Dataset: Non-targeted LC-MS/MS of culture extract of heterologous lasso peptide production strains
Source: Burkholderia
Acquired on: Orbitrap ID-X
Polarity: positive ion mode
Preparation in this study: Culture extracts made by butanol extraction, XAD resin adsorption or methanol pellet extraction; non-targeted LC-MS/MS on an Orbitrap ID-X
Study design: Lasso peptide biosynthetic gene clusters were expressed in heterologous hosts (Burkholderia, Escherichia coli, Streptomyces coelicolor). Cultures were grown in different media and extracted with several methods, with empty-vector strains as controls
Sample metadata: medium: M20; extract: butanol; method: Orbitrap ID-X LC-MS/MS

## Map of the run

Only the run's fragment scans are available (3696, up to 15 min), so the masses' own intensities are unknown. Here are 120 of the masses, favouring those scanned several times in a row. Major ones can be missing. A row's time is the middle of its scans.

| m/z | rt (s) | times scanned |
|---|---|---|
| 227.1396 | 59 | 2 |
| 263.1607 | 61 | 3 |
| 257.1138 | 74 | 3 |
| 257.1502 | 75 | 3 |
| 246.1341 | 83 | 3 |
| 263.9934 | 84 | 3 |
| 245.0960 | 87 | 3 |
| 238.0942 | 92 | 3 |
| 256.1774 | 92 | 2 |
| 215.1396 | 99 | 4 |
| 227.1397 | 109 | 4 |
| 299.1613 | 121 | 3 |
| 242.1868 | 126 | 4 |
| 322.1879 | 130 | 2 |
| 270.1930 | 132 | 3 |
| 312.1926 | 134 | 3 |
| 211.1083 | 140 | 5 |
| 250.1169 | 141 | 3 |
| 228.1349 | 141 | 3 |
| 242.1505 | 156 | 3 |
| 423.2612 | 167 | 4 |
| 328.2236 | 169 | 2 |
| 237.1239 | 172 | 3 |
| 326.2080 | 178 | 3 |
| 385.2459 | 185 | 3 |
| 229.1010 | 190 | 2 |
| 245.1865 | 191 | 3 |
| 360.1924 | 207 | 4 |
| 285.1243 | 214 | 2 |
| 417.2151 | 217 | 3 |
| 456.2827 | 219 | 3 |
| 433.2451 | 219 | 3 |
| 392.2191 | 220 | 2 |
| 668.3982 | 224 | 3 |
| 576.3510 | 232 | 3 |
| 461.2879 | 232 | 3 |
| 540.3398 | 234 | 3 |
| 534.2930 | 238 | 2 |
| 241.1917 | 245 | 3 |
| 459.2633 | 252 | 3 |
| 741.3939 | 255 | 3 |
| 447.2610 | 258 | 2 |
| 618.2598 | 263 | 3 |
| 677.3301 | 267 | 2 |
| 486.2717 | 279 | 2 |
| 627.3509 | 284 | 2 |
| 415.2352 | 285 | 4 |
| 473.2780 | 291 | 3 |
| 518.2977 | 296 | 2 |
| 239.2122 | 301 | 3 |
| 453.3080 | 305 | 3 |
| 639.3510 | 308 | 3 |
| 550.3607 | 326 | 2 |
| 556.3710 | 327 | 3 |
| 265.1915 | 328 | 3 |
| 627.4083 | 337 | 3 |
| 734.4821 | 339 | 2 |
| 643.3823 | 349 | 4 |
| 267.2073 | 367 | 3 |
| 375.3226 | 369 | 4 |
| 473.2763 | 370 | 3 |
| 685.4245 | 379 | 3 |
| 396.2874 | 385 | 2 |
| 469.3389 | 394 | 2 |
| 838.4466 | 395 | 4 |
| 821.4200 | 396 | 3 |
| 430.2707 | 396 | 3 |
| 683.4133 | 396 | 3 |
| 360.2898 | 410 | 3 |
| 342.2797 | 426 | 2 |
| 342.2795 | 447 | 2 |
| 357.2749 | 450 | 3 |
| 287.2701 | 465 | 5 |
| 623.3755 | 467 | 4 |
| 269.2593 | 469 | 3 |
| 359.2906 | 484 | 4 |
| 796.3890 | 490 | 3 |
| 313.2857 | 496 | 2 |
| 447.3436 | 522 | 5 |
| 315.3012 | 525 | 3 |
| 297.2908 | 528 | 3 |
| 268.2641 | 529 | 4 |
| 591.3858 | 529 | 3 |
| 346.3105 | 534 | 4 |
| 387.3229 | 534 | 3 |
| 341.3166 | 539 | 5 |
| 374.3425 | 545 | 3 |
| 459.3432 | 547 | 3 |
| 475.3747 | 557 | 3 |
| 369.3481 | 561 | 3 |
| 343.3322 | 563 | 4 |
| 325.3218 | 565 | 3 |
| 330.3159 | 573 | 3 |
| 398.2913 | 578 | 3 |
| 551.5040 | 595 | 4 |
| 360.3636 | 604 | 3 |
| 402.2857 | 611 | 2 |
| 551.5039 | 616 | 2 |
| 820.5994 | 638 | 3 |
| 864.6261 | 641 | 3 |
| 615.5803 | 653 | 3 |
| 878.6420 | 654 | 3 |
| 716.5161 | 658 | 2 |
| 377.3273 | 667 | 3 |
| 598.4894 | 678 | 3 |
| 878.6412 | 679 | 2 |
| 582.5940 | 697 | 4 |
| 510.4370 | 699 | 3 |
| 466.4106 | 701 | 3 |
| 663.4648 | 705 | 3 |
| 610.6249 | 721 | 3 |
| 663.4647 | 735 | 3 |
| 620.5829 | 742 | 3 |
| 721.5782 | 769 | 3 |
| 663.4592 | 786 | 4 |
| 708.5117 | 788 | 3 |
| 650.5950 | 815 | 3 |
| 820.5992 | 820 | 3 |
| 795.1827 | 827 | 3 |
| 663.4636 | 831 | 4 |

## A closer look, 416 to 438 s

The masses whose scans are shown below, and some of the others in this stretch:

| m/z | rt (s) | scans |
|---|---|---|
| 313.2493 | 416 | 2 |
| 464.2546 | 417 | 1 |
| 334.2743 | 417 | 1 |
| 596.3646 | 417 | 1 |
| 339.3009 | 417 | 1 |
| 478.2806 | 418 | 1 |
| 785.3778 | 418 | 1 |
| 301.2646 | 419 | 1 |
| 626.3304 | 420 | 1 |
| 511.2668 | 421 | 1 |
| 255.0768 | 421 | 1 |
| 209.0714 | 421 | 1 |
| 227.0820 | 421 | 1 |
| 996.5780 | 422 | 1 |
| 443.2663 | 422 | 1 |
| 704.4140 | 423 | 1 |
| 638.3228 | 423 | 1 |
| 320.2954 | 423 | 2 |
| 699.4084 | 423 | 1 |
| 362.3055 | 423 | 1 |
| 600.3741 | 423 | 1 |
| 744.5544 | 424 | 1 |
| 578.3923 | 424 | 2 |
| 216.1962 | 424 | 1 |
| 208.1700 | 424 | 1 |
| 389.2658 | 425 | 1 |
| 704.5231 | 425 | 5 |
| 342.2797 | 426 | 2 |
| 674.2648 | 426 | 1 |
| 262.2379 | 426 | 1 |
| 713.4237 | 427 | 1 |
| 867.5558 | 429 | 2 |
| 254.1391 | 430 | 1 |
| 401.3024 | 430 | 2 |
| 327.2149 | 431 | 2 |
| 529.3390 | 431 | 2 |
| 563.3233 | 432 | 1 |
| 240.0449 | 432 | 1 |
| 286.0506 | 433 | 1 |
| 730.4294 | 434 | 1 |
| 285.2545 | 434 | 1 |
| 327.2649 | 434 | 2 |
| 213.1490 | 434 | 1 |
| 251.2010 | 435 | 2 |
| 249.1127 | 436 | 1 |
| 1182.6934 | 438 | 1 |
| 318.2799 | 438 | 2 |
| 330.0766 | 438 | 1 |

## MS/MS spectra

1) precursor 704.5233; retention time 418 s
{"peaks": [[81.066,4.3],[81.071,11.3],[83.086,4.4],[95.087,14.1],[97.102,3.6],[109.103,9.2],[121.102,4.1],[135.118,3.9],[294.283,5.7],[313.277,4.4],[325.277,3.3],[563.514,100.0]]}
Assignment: Assigned product ions: 563.514 C33H72O4P+, 83.086 C6H11+. Ion formula C38H75NO8P+; adduct and structure open. Class: Glycerophospholipids.

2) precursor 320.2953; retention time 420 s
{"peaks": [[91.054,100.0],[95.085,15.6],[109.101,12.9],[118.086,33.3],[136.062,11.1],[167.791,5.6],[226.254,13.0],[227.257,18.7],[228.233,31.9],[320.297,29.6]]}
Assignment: Ion formula C21H38NO+; adduct and structure open.

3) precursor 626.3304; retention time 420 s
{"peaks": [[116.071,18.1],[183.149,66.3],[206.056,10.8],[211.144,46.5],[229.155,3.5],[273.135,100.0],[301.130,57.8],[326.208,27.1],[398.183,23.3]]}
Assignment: Peaks explained: 301.130 C15H17N4O3+, 273.135 C14H17N4O2+, 211.144 C11H19N2O2+, 183.149 C10H19N2O+. C31H44N7O7+; most likely C31H43N7O7 as [M+H]+. No structure assigned.

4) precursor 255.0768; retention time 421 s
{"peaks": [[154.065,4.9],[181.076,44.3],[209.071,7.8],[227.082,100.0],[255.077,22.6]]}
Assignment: C14H11N2O3+; most likely C14H10N2O3 as [M+H]+. No structure assigned.
Chance of each structure for C14H10N2O3 [M+H]+:
  9H-Pyrido(3,4-b)indole-3-carboxylic acid, 1-acetyl-, CC(=O)c1nc(C(=O)O)cc2c1[nH]c1ccccc12 (15%)
  O=C(O)c1cc2c([nH]c3ccccc32)c(C=CO)n1 (in silico) (5%)
  5-methyl-4-oxo-1H-1,10-phenanthroline-2-carboxylic acid, Cc1cc2cccnc2c2[nH]c(C(=O)O)cc(=O)c12 (3%)
  something else (77%)

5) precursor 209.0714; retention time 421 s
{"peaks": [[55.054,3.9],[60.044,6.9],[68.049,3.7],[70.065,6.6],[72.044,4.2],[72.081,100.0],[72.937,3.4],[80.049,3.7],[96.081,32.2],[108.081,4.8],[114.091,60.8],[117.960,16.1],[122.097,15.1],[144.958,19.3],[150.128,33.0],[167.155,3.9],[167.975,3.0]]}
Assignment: Ion formula probably C13H9N2O+. May be an in-source fragment. Some main peaks are unassigned, so the spectrum may be mixed.

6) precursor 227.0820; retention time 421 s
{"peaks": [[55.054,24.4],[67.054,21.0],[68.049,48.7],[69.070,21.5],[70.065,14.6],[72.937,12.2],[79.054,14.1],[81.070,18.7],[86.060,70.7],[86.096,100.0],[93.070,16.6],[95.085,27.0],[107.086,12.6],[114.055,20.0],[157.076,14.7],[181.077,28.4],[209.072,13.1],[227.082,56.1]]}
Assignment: Ion formula C13H11N2O2+; adduct and structure open. This scan alone may not settle the call.

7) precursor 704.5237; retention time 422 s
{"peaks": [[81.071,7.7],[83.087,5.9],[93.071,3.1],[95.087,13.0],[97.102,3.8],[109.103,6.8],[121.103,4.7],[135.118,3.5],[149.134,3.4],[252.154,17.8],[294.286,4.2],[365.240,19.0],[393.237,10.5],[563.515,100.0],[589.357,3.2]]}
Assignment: Fragment formulas: 563.515 C33H72O4P+, 83.087 C6H11+. Ion formula C38H75NO8P+; adduct and structure open.

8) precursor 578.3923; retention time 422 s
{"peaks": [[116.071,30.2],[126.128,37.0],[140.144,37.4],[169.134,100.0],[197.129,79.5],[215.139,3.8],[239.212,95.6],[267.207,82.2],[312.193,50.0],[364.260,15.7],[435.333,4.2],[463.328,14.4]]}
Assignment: C30H52N5O6+; most likely C30H51N5O6 as [M+H]+. No structure assigned.

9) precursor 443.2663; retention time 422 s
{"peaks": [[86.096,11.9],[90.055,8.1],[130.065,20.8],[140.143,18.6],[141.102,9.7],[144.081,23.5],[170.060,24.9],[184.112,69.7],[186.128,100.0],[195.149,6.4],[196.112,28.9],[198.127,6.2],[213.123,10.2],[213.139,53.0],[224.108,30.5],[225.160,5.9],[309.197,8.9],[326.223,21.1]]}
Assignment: C24H35N4O4+; most likely C24H34N4O4 as [M+H]+. No structure assigned.

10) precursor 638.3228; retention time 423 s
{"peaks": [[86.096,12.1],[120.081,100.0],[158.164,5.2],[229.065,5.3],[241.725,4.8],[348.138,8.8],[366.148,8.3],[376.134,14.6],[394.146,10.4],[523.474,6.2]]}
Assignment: Peaks explained: 366.148 C17H24N3O4S+, 120.081 C8H10N+, 86.096 C5H12N+. C30H48N5O8S+; most likely C30H47N5O8S as [M+H]+. No structure assigned. Class: Polypeptides.

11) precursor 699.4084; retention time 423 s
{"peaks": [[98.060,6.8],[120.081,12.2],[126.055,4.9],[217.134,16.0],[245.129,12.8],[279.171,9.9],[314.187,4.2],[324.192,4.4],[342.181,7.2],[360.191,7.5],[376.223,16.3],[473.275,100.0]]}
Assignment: C36H55N6O8+; most likely C36H54N6O8 as [M+H]+. No structure assigned.

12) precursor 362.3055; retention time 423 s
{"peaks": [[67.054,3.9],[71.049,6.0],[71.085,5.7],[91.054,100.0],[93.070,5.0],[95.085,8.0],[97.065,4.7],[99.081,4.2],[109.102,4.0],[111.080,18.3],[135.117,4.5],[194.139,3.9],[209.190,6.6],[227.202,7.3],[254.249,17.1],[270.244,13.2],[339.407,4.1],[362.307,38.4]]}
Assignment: C23H40NO2+; most likely C23H40NO2 as [M]+. No structure assigned. Class: Benzene and substituted derivatives.

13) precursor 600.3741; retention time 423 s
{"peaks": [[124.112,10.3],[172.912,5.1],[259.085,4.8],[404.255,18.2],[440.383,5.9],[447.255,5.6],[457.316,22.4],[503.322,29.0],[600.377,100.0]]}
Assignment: Comes out with scan 8, and the two masses fit one molecule, C30H51N5O6, as [M+H]+ there and [M+Na]+ here. The ion is then C30H51N5NaO6+.

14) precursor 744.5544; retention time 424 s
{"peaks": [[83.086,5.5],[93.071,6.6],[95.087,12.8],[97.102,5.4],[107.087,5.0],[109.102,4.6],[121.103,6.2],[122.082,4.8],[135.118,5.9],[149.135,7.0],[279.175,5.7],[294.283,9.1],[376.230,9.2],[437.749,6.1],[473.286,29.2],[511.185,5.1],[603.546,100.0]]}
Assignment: Assigned product ions: 603.546 C36H76O4P+, 279.175 C20H23O+, 93.071 C7H9+, 83.086 C6H11+. C41H79NO8P+; most likely C41H75O8P as [M+NH4]+. No structure assigned.

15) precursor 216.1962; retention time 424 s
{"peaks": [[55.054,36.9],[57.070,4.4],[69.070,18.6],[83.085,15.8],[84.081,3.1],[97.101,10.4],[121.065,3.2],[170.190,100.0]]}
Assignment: C12H26NO2+; most likely C12H25NO2 as [M+H]+. No structure assigned.
Chance of each structure for C12H25NO2 [M+H]+:
  2-aminododecanoic acid, CCCCCCCCCCC(N)C(=O)O (46%)
  CC(C)CCCCCCCC(N)C(=O)O (in silico) (8%)
  something else (46%)

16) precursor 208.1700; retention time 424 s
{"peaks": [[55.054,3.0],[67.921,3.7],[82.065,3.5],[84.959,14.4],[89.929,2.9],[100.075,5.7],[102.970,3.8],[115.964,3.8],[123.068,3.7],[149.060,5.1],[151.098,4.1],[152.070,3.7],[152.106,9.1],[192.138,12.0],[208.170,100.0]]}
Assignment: C13H22NO+; most likely C13H21NO as [M+H]+. No structure assigned.

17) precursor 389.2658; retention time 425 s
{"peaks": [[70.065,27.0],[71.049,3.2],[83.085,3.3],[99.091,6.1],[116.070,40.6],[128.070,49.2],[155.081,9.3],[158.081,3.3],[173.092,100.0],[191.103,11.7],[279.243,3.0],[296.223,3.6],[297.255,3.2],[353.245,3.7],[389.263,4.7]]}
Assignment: C19H37N2O6+; most likely C19H36N2O6 as [M+H]+. No structure assigned.

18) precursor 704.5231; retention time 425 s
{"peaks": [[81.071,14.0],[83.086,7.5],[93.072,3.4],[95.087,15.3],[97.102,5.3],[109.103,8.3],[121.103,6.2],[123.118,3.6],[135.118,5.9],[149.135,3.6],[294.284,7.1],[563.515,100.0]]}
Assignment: Ion formula C38H75NO8P+; adduct and structure open.

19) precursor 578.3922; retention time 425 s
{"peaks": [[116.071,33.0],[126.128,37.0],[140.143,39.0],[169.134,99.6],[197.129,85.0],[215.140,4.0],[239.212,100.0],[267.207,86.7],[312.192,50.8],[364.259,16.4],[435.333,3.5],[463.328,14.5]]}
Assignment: Assigned ions: 312.192 C15H26N3O4+, 267.207 C15H27N2O2+, 239.212 C14H27N2O+, 197.129 C10H17N2O2+, 169.134 C9H17N2O+, 140.143 C9H18N+. C30H52N5O6+; most likely C30H51N5O6 as [M+H]+. No structure assigned.

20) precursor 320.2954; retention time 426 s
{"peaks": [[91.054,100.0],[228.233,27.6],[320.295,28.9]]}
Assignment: Ion formula C21H38NO+; adduct and structure open.
Chance of each structure for C21H38NO [M]+:
  benzyl-(2-hydroxydodecyl)-dimethylazanium, CCCCCCCCCCC(O)C[N+](C)(C)Cc1ccccc1 (18%)
  benzyl-(12-hydroxydodecyl)-dimethylazanium, C[N+](C)(CCCCCCCCCCCCO)Cc1ccccc1 (12%)
  benzyl-(11-hydroxydodecyl)-dimethylazanium, CC(O)CCCCCCCCCC[N+](C)(C)Cc1ccccc1 (5%)
  something else (65%)

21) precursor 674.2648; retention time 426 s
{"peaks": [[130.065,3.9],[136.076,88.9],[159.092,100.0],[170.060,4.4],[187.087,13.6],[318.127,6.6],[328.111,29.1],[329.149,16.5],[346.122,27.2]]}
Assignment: Ion formula C35H40N5O7S+; adduct and structure open.

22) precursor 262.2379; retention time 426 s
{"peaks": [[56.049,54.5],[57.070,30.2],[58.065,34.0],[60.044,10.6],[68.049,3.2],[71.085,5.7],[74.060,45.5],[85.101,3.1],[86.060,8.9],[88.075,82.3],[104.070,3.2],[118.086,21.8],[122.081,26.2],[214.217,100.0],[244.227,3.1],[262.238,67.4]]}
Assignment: Peaks explained: 214.217 C13H28NO+, 88.075 C4H10NO+, 74.060 C3H8NO+, 56.049 C3H6N+. Ion formula C14H32NO3+; adduct and structure open.

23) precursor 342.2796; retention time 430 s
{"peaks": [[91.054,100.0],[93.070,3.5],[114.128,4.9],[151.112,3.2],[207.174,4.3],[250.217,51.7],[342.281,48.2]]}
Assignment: Ion formula C23H36NO+; adduct and structure open.

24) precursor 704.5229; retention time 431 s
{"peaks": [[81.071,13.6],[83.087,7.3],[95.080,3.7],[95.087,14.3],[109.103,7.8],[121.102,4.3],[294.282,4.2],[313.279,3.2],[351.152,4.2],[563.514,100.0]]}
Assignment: Ion formula C38H75NO8P+; adduct and structure open.

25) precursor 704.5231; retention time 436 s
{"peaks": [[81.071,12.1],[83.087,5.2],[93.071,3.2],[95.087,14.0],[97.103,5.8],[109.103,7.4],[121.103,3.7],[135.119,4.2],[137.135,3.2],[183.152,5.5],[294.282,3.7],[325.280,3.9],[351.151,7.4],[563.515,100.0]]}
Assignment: Ion formula C38H75NO8P+; adduct and structure open.

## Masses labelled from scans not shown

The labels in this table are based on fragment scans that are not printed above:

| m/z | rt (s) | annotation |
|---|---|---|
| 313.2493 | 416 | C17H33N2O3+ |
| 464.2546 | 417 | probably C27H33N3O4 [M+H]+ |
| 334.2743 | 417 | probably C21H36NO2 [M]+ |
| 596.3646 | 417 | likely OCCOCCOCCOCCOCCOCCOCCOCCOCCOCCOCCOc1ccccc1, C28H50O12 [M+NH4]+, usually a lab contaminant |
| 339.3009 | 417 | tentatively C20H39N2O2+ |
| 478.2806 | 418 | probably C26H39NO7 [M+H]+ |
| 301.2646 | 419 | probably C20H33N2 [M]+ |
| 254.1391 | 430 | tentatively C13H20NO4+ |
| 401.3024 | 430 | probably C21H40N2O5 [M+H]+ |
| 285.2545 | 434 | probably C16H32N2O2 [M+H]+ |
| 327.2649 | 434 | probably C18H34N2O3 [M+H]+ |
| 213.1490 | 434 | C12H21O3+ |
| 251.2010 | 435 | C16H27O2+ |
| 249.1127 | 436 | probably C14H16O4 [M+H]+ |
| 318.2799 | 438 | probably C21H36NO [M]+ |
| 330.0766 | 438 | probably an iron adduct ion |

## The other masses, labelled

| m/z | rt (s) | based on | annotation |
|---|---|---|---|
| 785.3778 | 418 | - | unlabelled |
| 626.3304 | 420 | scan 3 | probably C31H43N7O7 [M+H]+ |
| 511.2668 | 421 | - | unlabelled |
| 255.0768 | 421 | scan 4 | probably C14H10N2O3 [M+H]+ |
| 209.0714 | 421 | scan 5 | tentatively C13H9N2O+ (the spectrum may be mixed) |
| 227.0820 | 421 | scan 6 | probably C13H11N2O2+ |
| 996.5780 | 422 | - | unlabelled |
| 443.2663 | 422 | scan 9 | probably C24H34N4O4 [M+H]+ |
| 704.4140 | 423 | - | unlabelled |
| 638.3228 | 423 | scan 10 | probably C30H47N5O8S [M+H]+ |
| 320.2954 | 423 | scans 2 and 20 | C21H38NO+ |
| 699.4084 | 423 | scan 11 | probably C36H54N6O8 [M+H]+ |
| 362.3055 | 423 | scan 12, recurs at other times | probably C23H40NO2 [M]+ (perhaps background, or a peak's tail) |
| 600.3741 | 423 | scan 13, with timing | probably [M+Na]+ of the molecule that gives 578.3923 (C30H51N5O6) |
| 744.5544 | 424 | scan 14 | probably C41H75O8P [M+NH4]+ |
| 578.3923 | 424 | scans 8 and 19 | probably C30H51N5O6 [M+H]+ |
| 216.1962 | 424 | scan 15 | probably C12H25NO2 [M+H]+ |
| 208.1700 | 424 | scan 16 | probably C13H21NO [M+H]+ |
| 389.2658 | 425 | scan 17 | probably C19H36N2O6 [M+H]+ |
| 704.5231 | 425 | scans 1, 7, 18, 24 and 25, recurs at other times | C38H75NO8P+ (perhaps background, or a peak's tail) |
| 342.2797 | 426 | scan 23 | C23H36NO+ |
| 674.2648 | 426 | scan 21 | C35H40N5O7S+ |
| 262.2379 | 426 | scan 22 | C14H32NO3+ |
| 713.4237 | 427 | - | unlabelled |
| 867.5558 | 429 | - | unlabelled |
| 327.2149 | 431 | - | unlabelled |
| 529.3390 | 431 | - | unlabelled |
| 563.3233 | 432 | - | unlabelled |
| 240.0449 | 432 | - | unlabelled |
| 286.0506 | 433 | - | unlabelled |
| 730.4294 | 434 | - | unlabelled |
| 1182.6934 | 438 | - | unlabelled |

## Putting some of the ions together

- At 424 s, 2 masses probably come from one molecule, C30H51N5O6: 578.3923 [M+H]+ and 600.3741 [M+Na]+.